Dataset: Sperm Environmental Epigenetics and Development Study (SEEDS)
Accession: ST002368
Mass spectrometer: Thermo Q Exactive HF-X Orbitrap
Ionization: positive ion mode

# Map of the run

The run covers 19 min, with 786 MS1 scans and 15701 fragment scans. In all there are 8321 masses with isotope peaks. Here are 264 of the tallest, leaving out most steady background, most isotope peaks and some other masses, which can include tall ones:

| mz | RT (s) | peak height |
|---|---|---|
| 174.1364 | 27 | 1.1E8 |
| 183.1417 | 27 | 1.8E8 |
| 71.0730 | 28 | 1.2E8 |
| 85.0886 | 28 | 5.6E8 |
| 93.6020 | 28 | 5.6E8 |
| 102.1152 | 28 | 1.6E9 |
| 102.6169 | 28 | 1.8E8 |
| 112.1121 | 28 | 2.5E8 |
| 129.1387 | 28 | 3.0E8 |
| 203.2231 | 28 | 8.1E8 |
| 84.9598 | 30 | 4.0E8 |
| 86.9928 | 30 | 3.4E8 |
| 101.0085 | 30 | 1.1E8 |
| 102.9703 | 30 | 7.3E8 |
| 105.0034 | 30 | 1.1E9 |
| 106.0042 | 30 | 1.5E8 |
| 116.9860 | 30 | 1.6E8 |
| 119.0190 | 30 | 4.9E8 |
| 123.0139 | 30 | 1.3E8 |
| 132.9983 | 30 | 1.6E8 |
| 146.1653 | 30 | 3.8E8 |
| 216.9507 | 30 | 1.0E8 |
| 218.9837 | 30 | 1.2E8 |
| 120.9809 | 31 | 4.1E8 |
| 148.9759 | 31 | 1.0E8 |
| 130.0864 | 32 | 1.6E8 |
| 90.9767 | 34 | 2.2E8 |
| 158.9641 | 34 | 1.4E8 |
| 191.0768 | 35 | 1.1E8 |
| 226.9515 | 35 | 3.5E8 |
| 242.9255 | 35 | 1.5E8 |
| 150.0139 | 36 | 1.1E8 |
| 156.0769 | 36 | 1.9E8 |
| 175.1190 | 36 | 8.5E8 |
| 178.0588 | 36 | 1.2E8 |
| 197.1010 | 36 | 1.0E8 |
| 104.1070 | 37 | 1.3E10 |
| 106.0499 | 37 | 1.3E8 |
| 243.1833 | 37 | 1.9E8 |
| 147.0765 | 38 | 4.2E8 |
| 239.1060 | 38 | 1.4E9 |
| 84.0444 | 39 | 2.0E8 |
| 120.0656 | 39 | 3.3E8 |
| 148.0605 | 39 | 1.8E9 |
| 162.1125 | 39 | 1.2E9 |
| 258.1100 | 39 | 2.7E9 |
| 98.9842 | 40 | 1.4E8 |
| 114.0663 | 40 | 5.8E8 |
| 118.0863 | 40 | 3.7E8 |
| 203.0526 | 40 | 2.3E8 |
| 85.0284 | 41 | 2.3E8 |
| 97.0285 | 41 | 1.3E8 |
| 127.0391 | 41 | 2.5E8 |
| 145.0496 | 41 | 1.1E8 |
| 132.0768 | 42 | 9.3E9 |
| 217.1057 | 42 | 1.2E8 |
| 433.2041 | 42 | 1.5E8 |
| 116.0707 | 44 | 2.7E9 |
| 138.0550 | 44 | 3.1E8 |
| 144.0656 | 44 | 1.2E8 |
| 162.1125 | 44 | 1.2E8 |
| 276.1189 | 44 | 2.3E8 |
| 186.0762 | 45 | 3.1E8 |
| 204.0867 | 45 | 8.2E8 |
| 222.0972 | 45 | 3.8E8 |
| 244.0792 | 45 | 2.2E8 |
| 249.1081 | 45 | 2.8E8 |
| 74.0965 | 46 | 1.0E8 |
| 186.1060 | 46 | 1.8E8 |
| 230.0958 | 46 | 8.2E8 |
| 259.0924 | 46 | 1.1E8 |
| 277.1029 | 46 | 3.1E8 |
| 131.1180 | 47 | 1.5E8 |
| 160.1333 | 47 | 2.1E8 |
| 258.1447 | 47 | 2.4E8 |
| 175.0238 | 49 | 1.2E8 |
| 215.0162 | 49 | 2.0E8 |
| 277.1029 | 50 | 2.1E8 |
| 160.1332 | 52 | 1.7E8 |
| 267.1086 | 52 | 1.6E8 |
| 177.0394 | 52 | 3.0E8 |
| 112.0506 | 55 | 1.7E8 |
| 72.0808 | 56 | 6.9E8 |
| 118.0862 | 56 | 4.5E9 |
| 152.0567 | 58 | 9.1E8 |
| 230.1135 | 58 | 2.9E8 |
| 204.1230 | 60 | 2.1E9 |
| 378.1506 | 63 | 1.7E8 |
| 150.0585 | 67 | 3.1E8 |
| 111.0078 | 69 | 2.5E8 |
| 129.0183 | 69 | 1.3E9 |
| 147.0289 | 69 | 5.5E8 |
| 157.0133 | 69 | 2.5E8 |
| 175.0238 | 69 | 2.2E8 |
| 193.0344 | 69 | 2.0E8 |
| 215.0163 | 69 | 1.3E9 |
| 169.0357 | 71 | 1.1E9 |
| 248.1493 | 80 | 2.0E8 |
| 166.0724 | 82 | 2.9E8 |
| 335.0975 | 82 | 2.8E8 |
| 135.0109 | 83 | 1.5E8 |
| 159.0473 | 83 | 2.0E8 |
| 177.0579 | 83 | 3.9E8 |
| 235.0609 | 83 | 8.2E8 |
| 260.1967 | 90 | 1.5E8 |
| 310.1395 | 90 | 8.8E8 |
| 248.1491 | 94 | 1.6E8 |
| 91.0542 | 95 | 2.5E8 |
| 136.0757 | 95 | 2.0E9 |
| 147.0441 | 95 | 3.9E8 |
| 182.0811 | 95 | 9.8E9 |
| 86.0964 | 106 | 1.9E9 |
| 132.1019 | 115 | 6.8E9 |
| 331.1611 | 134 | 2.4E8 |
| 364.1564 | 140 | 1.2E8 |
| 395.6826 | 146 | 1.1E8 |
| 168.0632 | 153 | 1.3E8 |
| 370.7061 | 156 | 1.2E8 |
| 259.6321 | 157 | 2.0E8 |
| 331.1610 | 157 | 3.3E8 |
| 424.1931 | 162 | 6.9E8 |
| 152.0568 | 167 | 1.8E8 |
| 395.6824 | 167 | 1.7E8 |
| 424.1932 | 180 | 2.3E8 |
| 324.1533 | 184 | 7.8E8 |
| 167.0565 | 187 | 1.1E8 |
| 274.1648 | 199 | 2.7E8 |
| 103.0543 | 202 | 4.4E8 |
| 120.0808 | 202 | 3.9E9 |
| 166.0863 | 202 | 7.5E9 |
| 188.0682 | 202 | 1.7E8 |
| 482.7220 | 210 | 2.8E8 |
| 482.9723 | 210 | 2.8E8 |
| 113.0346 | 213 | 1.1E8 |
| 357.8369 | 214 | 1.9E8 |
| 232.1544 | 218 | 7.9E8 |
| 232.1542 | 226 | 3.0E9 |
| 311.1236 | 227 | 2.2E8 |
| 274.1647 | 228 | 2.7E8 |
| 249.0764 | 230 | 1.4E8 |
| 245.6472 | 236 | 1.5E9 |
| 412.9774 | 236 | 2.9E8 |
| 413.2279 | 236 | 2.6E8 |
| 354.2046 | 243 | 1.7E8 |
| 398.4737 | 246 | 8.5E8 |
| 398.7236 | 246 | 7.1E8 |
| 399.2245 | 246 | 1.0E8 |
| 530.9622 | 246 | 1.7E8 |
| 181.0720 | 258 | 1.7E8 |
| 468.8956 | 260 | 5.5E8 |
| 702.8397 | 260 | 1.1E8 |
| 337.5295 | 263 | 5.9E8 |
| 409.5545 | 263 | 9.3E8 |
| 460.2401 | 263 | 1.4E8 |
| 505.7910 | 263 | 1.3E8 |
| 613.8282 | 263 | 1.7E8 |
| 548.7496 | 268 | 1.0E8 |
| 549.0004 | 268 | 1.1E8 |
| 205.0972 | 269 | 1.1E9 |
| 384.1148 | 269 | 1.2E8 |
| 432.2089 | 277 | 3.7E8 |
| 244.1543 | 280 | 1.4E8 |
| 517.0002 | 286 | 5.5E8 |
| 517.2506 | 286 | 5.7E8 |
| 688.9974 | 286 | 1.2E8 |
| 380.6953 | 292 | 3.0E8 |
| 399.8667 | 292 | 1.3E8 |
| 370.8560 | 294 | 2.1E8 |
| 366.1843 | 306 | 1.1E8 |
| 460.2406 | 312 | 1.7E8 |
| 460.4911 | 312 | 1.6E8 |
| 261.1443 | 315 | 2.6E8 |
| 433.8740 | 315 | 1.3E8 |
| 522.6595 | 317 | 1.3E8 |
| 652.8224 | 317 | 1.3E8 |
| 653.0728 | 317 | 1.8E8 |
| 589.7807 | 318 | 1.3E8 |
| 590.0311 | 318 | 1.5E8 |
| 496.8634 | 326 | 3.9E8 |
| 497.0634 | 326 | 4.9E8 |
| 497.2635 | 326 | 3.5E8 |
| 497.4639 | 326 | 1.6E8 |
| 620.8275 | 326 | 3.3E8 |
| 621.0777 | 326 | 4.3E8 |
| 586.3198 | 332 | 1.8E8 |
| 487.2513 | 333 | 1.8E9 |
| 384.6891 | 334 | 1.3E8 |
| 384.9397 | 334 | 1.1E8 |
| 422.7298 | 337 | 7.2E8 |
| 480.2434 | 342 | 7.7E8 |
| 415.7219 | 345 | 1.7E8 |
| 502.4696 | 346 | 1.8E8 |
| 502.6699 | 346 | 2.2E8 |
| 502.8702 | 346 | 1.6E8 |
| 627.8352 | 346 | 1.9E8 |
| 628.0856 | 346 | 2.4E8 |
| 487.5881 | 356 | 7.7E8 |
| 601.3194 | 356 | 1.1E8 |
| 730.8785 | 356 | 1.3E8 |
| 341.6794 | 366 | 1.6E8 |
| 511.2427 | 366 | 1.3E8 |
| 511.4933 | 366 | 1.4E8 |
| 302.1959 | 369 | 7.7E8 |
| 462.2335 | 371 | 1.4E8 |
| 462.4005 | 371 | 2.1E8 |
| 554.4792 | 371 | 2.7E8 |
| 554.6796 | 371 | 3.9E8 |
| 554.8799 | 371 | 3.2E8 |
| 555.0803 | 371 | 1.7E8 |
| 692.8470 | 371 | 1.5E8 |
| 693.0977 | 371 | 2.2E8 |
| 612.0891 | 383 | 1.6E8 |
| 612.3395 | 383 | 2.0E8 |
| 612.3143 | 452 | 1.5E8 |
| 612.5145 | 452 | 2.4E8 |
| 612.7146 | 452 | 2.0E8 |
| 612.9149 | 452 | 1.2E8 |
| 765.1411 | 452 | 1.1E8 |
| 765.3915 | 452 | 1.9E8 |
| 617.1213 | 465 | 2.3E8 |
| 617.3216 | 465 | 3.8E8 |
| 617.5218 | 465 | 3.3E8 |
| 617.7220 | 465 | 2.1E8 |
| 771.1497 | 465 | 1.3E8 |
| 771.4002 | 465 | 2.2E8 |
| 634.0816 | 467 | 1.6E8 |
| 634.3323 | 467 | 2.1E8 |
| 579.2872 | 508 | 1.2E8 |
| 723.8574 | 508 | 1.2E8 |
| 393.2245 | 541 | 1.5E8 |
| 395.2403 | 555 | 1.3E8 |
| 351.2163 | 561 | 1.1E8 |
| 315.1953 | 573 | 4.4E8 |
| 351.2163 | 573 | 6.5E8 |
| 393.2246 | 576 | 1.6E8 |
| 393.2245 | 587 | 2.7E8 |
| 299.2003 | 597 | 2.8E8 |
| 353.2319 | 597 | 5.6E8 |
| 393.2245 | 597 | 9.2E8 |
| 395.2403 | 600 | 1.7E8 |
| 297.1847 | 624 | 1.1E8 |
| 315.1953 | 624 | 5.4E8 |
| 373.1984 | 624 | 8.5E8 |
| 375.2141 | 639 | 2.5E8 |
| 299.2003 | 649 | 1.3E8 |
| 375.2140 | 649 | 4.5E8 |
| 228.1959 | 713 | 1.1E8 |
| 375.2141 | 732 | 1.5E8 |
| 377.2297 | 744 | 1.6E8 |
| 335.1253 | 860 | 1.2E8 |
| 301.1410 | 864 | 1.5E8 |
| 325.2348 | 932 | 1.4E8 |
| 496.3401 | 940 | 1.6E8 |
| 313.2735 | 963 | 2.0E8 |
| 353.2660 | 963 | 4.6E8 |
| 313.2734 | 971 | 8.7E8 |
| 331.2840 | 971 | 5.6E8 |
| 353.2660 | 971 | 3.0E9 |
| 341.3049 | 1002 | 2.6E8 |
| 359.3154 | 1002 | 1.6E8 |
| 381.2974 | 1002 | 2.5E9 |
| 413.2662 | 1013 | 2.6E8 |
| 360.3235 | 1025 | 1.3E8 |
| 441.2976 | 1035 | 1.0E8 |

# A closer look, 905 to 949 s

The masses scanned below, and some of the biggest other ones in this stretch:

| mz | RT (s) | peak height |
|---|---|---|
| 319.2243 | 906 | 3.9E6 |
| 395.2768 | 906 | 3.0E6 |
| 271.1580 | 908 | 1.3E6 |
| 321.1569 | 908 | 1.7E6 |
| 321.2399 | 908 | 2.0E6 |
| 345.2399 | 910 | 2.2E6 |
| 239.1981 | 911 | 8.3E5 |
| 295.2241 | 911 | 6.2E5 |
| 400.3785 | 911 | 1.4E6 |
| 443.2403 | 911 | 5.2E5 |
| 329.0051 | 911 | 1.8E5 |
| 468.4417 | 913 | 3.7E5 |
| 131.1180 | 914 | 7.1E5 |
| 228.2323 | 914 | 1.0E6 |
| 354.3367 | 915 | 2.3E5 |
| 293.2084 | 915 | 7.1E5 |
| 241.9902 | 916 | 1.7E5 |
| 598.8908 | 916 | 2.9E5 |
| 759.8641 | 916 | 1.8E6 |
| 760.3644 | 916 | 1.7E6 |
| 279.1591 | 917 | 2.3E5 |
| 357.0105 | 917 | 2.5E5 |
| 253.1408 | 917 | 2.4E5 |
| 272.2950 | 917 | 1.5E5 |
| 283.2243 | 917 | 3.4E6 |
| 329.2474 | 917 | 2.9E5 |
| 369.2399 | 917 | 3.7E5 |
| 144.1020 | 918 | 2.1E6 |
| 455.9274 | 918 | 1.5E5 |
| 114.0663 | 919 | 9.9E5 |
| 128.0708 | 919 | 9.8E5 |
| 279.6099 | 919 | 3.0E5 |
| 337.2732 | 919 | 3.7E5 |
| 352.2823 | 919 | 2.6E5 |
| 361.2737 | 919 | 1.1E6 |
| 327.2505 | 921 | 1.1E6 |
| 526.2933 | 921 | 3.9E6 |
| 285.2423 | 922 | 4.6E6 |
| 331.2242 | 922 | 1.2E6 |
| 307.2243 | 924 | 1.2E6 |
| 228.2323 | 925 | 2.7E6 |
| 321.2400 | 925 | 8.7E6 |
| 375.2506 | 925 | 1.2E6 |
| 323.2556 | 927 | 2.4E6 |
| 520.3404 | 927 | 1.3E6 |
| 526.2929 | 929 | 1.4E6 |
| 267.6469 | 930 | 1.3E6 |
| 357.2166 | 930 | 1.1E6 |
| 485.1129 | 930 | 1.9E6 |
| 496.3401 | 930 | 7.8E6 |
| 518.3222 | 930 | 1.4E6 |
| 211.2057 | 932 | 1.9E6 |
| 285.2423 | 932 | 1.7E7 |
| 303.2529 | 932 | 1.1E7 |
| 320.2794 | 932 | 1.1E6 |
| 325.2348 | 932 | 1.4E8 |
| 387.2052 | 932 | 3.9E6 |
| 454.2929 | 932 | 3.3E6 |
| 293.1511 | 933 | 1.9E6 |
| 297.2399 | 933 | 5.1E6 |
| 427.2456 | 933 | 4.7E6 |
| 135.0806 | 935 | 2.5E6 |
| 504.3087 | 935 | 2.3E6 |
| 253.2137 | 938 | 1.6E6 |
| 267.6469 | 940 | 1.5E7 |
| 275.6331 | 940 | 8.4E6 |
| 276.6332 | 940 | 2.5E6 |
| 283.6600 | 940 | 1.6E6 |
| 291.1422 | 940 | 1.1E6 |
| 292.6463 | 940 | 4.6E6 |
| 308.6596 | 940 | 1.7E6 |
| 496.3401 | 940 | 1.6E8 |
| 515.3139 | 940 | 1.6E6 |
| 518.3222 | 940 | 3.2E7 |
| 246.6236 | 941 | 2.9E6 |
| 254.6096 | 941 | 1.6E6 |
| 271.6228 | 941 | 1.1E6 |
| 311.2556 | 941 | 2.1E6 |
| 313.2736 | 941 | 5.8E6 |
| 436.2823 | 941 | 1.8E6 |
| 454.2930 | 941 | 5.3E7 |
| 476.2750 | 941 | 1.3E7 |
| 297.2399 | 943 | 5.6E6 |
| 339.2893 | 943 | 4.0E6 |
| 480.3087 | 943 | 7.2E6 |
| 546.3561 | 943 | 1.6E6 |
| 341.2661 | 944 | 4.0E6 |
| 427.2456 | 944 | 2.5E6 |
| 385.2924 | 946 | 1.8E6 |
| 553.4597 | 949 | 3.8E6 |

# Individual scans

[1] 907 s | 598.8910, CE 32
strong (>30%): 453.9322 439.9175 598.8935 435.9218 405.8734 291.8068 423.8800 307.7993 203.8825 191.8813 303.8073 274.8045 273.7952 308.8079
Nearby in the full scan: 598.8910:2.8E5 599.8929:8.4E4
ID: Reads as inorganic or metal-containing ion.

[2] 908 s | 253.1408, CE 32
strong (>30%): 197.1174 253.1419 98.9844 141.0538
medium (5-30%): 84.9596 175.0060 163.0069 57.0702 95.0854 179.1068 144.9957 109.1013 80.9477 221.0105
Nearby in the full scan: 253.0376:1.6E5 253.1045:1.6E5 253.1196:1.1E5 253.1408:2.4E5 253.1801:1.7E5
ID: Best ion formula, uncertain: C12H22NaO4+. This spectrum alone may not be enough to confirm it. The spectrum may be mixed.
Peaks:
57.0702 = C4H9+
95.0854 = C7H11+
109.1013 = C8H13+
141.0538 = C7H9O3+
179.1068 = C11H15O2+
197.1174 = C11H17O3+
253.1419 = precursor

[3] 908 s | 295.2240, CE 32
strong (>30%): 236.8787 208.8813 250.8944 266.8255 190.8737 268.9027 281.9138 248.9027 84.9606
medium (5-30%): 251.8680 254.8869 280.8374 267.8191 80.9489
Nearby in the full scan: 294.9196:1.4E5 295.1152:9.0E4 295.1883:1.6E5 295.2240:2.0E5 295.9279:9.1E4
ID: No confident match or formula. The spectrum may be mixed.

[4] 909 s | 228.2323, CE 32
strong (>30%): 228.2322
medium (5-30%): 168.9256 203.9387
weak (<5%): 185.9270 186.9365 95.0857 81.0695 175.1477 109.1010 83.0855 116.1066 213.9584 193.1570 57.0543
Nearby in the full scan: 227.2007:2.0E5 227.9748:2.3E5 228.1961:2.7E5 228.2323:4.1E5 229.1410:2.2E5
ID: Ion formula C14H30NO+; adduct and structure open. A better scan would help confirm this. The spectrum may be mixed.

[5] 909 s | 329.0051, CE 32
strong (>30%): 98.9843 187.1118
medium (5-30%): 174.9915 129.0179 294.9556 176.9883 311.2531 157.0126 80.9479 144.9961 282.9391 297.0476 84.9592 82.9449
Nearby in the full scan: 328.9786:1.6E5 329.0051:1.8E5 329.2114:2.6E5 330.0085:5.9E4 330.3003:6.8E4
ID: Reads as inorganic or metal-containing ion. A better scan would help confirm this. The spectrum may be mixed.

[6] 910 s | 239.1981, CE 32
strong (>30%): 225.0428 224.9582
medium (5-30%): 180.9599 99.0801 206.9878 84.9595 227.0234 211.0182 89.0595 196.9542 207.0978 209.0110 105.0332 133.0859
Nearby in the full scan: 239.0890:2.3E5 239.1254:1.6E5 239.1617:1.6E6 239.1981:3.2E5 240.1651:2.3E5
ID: Small ions: 89.0595 C4H9O2+. The spectrum may be mixed.

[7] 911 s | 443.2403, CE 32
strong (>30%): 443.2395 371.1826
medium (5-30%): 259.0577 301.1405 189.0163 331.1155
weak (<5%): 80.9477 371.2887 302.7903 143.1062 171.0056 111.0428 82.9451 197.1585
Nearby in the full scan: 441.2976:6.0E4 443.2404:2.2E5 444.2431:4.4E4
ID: Likely formula C24H36O6 ([M+Na]+, ion C24H36NaO6+). Likely class: Benzene and substituted derivatives.
Peaks:
143.1062 = C8H15O2+
189.0163 = C8H6NaO4+
259.0577 = C12H12NaO5+
301.1405 = C16H22NaO4+
331.1155 = C16H20NaO6+
371.1826 = C20H28NaO5+ (loss of C4H8O)
443.2395 = precursor

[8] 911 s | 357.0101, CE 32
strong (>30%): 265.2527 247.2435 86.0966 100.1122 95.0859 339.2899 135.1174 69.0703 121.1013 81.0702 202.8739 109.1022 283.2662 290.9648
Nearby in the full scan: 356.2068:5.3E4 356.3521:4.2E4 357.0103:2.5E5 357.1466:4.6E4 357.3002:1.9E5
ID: Reads as inorganic or metal-containing ion. A better scan would help confirm this. The spectrum may be mixed.

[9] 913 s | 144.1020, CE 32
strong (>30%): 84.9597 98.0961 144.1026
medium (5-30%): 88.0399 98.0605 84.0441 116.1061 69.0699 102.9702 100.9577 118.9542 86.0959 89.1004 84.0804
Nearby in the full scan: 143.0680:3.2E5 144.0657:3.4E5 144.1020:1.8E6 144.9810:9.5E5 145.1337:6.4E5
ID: Ion formula C7H14NO2+; adduct and structure open.

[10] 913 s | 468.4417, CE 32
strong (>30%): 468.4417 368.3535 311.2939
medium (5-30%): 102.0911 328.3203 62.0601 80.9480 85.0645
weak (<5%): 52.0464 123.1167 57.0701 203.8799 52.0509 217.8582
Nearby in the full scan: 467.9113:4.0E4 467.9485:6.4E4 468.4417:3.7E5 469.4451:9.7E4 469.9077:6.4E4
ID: [M+H]+ of C29H57NO3; probably CCCCCCCCCCCCCCCCCC(=O)OCCN1C(C)(C)CC(O)CC1(C)C or a near isomer. Likely class: Fatty Acyls.
Peaks:
57.0701 = C4H9+
62.0601 = C2H8NO+
85.0645 = C5H9O+
102.0911 = C5H12NO+
123.1167 = C9H15+
311.2939 = C20H39O2+
328.3203 = C20H42NO2+
368.3535 = C23H46NO2+
468.4417 = precursor

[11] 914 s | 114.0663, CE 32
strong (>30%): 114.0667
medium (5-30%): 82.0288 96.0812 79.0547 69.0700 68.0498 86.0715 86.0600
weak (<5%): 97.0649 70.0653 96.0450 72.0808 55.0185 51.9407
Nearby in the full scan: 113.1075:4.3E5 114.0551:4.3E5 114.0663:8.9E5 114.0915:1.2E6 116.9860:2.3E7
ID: Ion formula C4H8N3O+; adduct and structure open. The spectrum may be mixed.

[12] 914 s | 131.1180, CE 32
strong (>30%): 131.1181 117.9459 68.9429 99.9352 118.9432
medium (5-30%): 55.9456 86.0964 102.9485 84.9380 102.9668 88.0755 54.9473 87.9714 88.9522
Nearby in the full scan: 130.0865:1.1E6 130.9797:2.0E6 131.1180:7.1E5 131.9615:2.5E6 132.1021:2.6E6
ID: Reads as inorganic or metal-containing ion. The spectrum may be mixed.

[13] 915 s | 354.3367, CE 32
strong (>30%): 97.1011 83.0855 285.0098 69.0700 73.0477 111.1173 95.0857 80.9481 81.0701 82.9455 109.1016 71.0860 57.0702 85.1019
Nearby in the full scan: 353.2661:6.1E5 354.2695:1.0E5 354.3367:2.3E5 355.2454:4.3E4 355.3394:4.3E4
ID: Best ion formula, uncertain: C22H44NO2+.
Peaks:
57.0702 = C4H9+
69.0700 = C5H9+
71.0860 = C5H11+
81.0701 = C6H9+
83.0855 = C6H11+
85.1019 = C6H13+
95.0857 = C7H11+
97.1011 = C7H13+
109.1016 = C8H13+
111.1173 = C8H15+

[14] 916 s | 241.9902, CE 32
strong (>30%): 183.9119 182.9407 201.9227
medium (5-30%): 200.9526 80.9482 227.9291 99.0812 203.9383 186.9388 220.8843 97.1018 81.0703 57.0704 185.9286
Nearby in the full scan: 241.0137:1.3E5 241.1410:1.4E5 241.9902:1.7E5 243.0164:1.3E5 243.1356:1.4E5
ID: Reads as inorganic or metal-containing ion.

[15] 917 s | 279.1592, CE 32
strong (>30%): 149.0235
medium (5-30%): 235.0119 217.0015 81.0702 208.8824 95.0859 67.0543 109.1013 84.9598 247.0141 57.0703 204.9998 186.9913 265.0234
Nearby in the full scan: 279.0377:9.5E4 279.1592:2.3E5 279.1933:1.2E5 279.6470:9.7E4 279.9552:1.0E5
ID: Tentatively Dibutyl phthalate, CCCCOC(=O)c1ccccc1C(=O)OCCCC or a related isomer (C16H22O4, [M+H]+). Likely class: Benzene and substituted derivatives. The spectrum may be mixed.
Candidates for C16H22O4 [M+H]+, with the chance of each:
Dibutyl phthalate, CCCCOC(=O)c1ccccc1C(=O)OCCCC (10%)
Diisobutyl phthalate, CC(C)COC(=O)c1ccccc1C(=O)OCC(C)C (5%)
Octyl hydrogen phthalate, CCCCCCCCOC(=O)c1ccccc1C(=O)O (3%)
Butyl isobutyl phthalate, CCCCOC(=O)c1ccccc1C(=O)OCC(C)C (3%)
other (79%)
Peaks:
57.0703 = C4H9+
67.0543 = C5H7+
81.0702 = C6H9+
95.0859 = C7H11+
109.1013 = C8H13+
149.0235 = C8H5O3+

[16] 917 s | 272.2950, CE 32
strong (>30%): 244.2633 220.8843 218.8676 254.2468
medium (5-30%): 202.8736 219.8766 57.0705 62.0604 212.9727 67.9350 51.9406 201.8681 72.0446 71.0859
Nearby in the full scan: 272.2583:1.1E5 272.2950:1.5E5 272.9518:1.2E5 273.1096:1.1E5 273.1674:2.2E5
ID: Best ion formula, uncertain: C17H38NO+. This spectrum alone may not be enough to confirm it. The spectrum may be mixed.

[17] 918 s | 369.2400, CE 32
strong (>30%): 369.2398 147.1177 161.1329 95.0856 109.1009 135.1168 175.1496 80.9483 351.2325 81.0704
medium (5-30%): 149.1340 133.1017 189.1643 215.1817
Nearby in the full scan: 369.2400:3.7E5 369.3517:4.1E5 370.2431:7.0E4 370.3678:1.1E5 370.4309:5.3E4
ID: Likely formula C22H34O3 ([M+Na]+, ion C22H34NaO3+). Likely class: Steroids and steroid derivatives.
Candidates for C22H34O3 [M+Na]+, with the chance of each:
3Beta-Hydroxy-23,24-Bisnorchol-5-Enic Acid, CC(C(=O)O)C1CCC2C3CC=C4CC(O)CCC4(C)C3CCC12C (11%)
Androstanolone propionate, CCC(=O)OC1CCC2C3CCC4CC(=O)CCC4(C)C3CCC12C (7%)
COC(=O)CC1CCC2C3CC=C4CC(O)CCC4(C)C3CCC12C (5%)
other (77%)
Peaks:
81.0704 = C6H9+
95.0856 = C7H11+
109.1009 = C8H13+
133.1017 = C10H13+
135.1168 = C10H15+
147.1177 = C11H15+
161.1329 = C12H17+
189.1643 = C14H21+
369.2398 = precursor

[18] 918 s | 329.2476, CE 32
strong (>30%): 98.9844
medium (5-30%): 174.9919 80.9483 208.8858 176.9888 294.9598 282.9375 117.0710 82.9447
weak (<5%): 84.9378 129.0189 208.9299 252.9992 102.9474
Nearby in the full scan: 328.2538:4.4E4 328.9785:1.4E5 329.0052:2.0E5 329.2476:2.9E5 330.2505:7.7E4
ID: Ion formula C22H33O2+; adduct and structure open. A better scan would help confirm this. Some main peaks are unassigned, so the spectrum may be mixed. The spectrum may be mixed.

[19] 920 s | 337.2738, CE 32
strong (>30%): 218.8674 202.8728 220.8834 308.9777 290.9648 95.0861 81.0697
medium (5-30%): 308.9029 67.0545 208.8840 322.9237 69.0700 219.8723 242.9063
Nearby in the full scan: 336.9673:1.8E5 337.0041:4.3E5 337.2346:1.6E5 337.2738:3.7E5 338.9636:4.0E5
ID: Small ions: 95.0861 C7H11+, 81.0697 C6H9+, 69.0700 C5H9+, 67.0545 C5H7+. The spectrum may be mixed.

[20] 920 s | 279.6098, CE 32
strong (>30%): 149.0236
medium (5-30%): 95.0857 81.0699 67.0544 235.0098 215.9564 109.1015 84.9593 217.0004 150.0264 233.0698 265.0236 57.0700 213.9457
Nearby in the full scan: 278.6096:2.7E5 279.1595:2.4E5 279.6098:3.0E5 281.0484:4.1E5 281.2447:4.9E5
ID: Small ions: 67.0544 C5H7+, 57.0700 C4H9+. The spectrum may be mixed.

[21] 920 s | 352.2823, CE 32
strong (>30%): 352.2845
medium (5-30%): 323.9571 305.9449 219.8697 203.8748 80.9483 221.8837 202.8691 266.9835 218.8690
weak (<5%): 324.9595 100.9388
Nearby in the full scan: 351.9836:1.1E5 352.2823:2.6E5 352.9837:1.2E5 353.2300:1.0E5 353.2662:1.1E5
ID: Ion formula C19H39NNaO3+; adduct and structure open. Another ion of the same compound would help confirm this. The spectrum may be mixed.

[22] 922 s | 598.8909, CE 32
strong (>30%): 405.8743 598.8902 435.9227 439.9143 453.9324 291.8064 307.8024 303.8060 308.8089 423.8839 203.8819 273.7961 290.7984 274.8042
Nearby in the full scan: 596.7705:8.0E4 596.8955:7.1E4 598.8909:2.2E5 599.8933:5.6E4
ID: Reads as inorganic or metal-containing ion.

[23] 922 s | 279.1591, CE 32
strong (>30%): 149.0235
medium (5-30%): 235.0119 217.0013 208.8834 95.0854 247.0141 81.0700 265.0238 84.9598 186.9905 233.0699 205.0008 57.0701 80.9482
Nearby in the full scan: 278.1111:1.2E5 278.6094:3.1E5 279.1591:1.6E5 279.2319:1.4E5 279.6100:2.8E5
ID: Ion formula C16H23O4+; adduct and structure open. Likely class: Benzene and substituted derivatives.
Candidates for C16H22O4 [M+H]+, with the chance of each:
Dibutyl phthalate, CCCCOC(=O)c1ccccc1C(=O)OCCCC (26%)
O=C1CCC2(CC1)OOC1(O2)C2CC3CC(C2)CC1C3 (7%)
Diisobutyl phthalate, CC(C)COC(=O)c1ccccc1C(=O)OCC(C)C (7%)
other (60%)
Peaks:
57.0701 = C4H9+
81.0700 = C6H9+
95.0854 = C7H11+
149.0235 = C8H5O3+

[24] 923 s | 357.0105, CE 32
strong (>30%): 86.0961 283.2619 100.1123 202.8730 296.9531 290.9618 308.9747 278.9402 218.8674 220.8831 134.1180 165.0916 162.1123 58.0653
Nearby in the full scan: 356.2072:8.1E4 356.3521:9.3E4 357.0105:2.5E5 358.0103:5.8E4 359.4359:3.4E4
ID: Reads as inorganic or metal-containing ion. A better scan would help confirm this.

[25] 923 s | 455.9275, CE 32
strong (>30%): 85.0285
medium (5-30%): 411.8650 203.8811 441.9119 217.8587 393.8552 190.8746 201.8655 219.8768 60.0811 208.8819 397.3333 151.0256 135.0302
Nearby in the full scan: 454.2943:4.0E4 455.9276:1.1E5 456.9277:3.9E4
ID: Reads as inorganic or metal-containing ion.

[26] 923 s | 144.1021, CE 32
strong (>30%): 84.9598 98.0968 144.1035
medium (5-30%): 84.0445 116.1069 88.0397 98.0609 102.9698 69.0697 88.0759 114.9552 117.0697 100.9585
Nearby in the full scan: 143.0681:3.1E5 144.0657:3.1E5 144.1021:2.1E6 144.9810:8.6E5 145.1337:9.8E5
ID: Ion formula C7H14NO2+; adduct and structure open.
Peaks:
69.0697 = C5H9+ (loss of C2H5NO2)
84.0445 = C4H6NO+ (loss of C3H8O)
88.0397 = C3H6NO2+ (loss of C4H8)
88.0759 = C4H10NO+ (loss of C3H4O)
98.0609 = C5H8NO+ (loss of C2H6O)
98.0968 = C6H12N+ (loss of CH2O2)
116.1069 = C6H14NO+ (loss of CO)
144.1035 = precursor

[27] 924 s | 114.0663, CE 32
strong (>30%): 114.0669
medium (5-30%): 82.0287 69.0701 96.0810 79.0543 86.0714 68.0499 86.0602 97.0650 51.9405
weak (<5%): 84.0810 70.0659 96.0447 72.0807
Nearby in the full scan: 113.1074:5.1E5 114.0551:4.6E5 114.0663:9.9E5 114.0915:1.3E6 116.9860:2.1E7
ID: Ion formula C4H8N3O+; adduct and structure open. The spectrum may be mixed.

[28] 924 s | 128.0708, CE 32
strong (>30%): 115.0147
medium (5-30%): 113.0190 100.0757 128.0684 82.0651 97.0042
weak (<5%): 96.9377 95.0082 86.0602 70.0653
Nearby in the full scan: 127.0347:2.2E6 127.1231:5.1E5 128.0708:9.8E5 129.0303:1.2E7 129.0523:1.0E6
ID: Ion formula C6H10NO2+; adduct and structure open. A better scan would help confirm this. Some main peaks are unassigned, so the spectrum may be mixed.

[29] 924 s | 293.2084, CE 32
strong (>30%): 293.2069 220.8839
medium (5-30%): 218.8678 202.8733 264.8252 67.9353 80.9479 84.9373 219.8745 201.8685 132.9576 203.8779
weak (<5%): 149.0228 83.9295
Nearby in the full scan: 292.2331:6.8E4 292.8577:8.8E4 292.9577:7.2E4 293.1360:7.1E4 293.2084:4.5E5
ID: Reads as inorganic or metal-containing ion.

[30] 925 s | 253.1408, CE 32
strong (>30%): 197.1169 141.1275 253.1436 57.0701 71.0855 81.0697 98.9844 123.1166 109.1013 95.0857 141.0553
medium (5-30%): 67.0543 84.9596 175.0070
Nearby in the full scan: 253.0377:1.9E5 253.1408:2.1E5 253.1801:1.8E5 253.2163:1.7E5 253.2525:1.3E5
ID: Small ions: 141.1275 C9H17O+, 123.1166 C9H15+, 109.1013 C8H13+, 95.0857 C7H11+, 81.0697 C6H9+, 71.0855 C5H11+, 67.0543 C5H7+, 57.0701 C4H9+. The spectrum may be mixed.

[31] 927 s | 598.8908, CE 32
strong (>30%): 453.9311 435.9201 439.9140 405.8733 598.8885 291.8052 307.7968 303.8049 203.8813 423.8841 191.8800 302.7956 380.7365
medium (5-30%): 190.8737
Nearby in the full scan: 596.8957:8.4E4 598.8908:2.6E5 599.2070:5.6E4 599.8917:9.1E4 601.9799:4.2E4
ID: Reads as inorganic or metal-containing ion.

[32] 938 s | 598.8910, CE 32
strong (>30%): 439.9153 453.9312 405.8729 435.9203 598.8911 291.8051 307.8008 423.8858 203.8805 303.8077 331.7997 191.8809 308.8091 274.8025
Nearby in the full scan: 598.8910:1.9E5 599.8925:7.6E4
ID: Reads as inorganic or metal-containing ion.

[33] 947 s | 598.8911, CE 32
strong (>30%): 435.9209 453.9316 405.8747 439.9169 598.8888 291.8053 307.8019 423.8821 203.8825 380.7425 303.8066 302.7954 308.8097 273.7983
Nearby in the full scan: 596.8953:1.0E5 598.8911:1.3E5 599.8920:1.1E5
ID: Reads as inorganic or metal-containing ion.

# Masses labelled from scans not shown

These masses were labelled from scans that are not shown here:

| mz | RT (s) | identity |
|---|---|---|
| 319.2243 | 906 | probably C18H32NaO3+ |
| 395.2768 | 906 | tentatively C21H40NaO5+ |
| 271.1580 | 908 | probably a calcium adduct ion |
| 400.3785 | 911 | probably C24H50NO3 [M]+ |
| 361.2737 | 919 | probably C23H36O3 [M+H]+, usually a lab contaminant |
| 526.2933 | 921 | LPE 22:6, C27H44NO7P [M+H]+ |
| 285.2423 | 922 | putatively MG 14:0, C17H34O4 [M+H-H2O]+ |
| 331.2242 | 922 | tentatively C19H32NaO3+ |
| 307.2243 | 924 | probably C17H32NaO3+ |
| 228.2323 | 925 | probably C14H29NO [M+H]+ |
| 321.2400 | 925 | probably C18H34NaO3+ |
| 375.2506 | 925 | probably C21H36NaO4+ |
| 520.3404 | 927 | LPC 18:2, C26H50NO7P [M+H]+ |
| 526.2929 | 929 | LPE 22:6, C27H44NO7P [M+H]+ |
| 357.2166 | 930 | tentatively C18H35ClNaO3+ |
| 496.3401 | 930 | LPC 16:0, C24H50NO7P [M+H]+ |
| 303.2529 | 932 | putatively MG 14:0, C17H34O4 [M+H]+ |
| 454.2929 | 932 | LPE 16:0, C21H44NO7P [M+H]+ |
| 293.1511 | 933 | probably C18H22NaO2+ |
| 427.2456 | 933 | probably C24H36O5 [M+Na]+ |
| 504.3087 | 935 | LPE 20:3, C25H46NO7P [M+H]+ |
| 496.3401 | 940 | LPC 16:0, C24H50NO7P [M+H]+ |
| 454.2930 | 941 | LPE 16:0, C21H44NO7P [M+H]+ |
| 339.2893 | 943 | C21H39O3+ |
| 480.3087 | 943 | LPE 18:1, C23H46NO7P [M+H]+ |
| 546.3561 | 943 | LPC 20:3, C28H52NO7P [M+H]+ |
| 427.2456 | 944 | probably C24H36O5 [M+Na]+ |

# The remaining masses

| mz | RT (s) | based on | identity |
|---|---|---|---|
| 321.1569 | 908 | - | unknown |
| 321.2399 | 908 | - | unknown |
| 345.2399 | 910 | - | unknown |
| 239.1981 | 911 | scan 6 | unknown |
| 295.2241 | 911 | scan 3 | unknown |
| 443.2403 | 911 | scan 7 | probably C24H36O6 [M+Na]+ |
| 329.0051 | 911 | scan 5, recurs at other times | probably an inorganic or metal-containing ion (perhaps background, or a peak's tail) |
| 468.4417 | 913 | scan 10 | likely CCCCCCCCCCCCCCCCCC(=O)OCCN1C(C)(C)CC(O)CC1(C)C or an isomer, C29H57NO3 [M+H]+, usually a lab contaminant |
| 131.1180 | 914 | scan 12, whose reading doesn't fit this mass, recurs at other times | unknown (perhaps background, or a peak's tail) |
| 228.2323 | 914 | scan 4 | probably C14H30NO+ (the spectrum may be mixed) |
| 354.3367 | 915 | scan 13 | tentatively C22H44NO2+ |
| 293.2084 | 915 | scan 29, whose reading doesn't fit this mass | unknown |
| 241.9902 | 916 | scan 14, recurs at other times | probably an inorganic or metal-containing ion (perhaps background, or a peak's tail) |
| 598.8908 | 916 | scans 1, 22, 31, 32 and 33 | probably an inorganic or metal-containing ion |
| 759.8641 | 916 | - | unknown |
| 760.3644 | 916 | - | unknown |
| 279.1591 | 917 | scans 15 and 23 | tentatively Dibutyl phthalate or an isomer, C16H22O4 [M+H]+ (the spectrum may be mixed), usually a lab contaminant |
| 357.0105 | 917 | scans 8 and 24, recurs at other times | probably an inorganic or metal-containing ion (perhaps background, or a peak's tail) |
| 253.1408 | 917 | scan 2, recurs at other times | tentatively C12H22NaO4+ (the spectrum may be mixed) (perhaps background, or a peak's tail) |
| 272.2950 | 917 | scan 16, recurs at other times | tentatively C17H38NO+ (the spectrum may be mixed) (perhaps background, or a peak's tail) |
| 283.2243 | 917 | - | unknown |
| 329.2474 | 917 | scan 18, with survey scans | probably an isotope peak of 327.2505, and not the ion that its scan alone suggests |
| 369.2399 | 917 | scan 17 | probably C22H34O3 [M+Na]+ |
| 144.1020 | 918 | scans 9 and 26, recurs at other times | probably C7H14NO2+ (perhaps background, or a peak's tail) |
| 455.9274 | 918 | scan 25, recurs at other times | probably an inorganic or metal-containing ion (perhaps background, or a peak's tail) |
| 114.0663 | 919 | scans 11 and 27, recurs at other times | probably C4H8N3O+ (the spectrum may be mixed) (perhaps background, or a peak's tail) |
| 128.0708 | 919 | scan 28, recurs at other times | probably C6H10NO2+ (the spectrum may be mixed) (perhaps background, or a peak's tail) |
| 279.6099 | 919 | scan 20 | unknown |
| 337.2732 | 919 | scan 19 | unknown |
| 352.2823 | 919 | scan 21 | probably C19H39NNaO3+ (the spectrum may be mixed) |
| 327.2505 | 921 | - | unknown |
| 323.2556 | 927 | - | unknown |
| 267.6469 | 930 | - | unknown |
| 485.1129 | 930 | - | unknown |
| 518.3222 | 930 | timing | probably [M+Na]+ of the molecule that gives 496.3401 (LPC 16:0) |
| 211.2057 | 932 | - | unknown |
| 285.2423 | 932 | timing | probably [M+H-H2O]+ of the molecule that gives 303.2529 (putatively MG 14:0) |
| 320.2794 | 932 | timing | probably [M+NH4]+ of the molecule that gives 303.2529 (putatively MG 14:0) |
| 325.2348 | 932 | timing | probably [M+Na]+ of the molecule that gives 303.2529 (putatively MG 14:0) |
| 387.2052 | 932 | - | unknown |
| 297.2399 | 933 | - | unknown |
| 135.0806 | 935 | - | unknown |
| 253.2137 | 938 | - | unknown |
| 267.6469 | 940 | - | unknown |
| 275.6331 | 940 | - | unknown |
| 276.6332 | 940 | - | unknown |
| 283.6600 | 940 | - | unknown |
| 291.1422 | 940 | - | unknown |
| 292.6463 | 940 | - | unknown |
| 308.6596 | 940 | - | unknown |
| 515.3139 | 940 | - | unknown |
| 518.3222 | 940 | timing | probably [M+Na]+ of the molecule that gives 496.3401 (LPC 16:0) |
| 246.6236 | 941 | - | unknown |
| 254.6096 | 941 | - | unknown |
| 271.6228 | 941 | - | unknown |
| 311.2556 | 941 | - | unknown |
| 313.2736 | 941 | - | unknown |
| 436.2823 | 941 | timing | probably [M+H-H2O]+ of the molecule that gives 454.2930 (LPE 16:0) |
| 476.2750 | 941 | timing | probably [M+Na]+ of the molecule that gives 454.2930 (LPE 16:0) |
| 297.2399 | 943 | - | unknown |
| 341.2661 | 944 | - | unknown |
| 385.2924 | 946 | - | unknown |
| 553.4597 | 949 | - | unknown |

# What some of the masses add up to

- At 930 s, 2 masses probably come from one molecule, LPC 16:0 (C24H50NO7P): 496.3401 [M+H]+ and 518.3222 [M+Na]+.
- At 932 s, 4 masses probably come from one molecule, putatively MG 14:0 (C17H34O4): 303.2529 [M+H]+, 325.2348 [M+Na]+, 320.2794 [M+NH4]+ and 285.2423 [M+H-H2O]+.
- At 940 s, 2 masses probably come from one molecule, LPC 16:0 (C24H50NO7P): 496.3401 [M+H]+ and 518.3222 [M+Na]+.
- At 941 s, 3 masses probably come from one molecule, LPE 16:0 (C21H44NO7P): 454.2930 [M+H]+, 476.2750 [M+Na]+ and 436.2823 [M+H-H2O]+.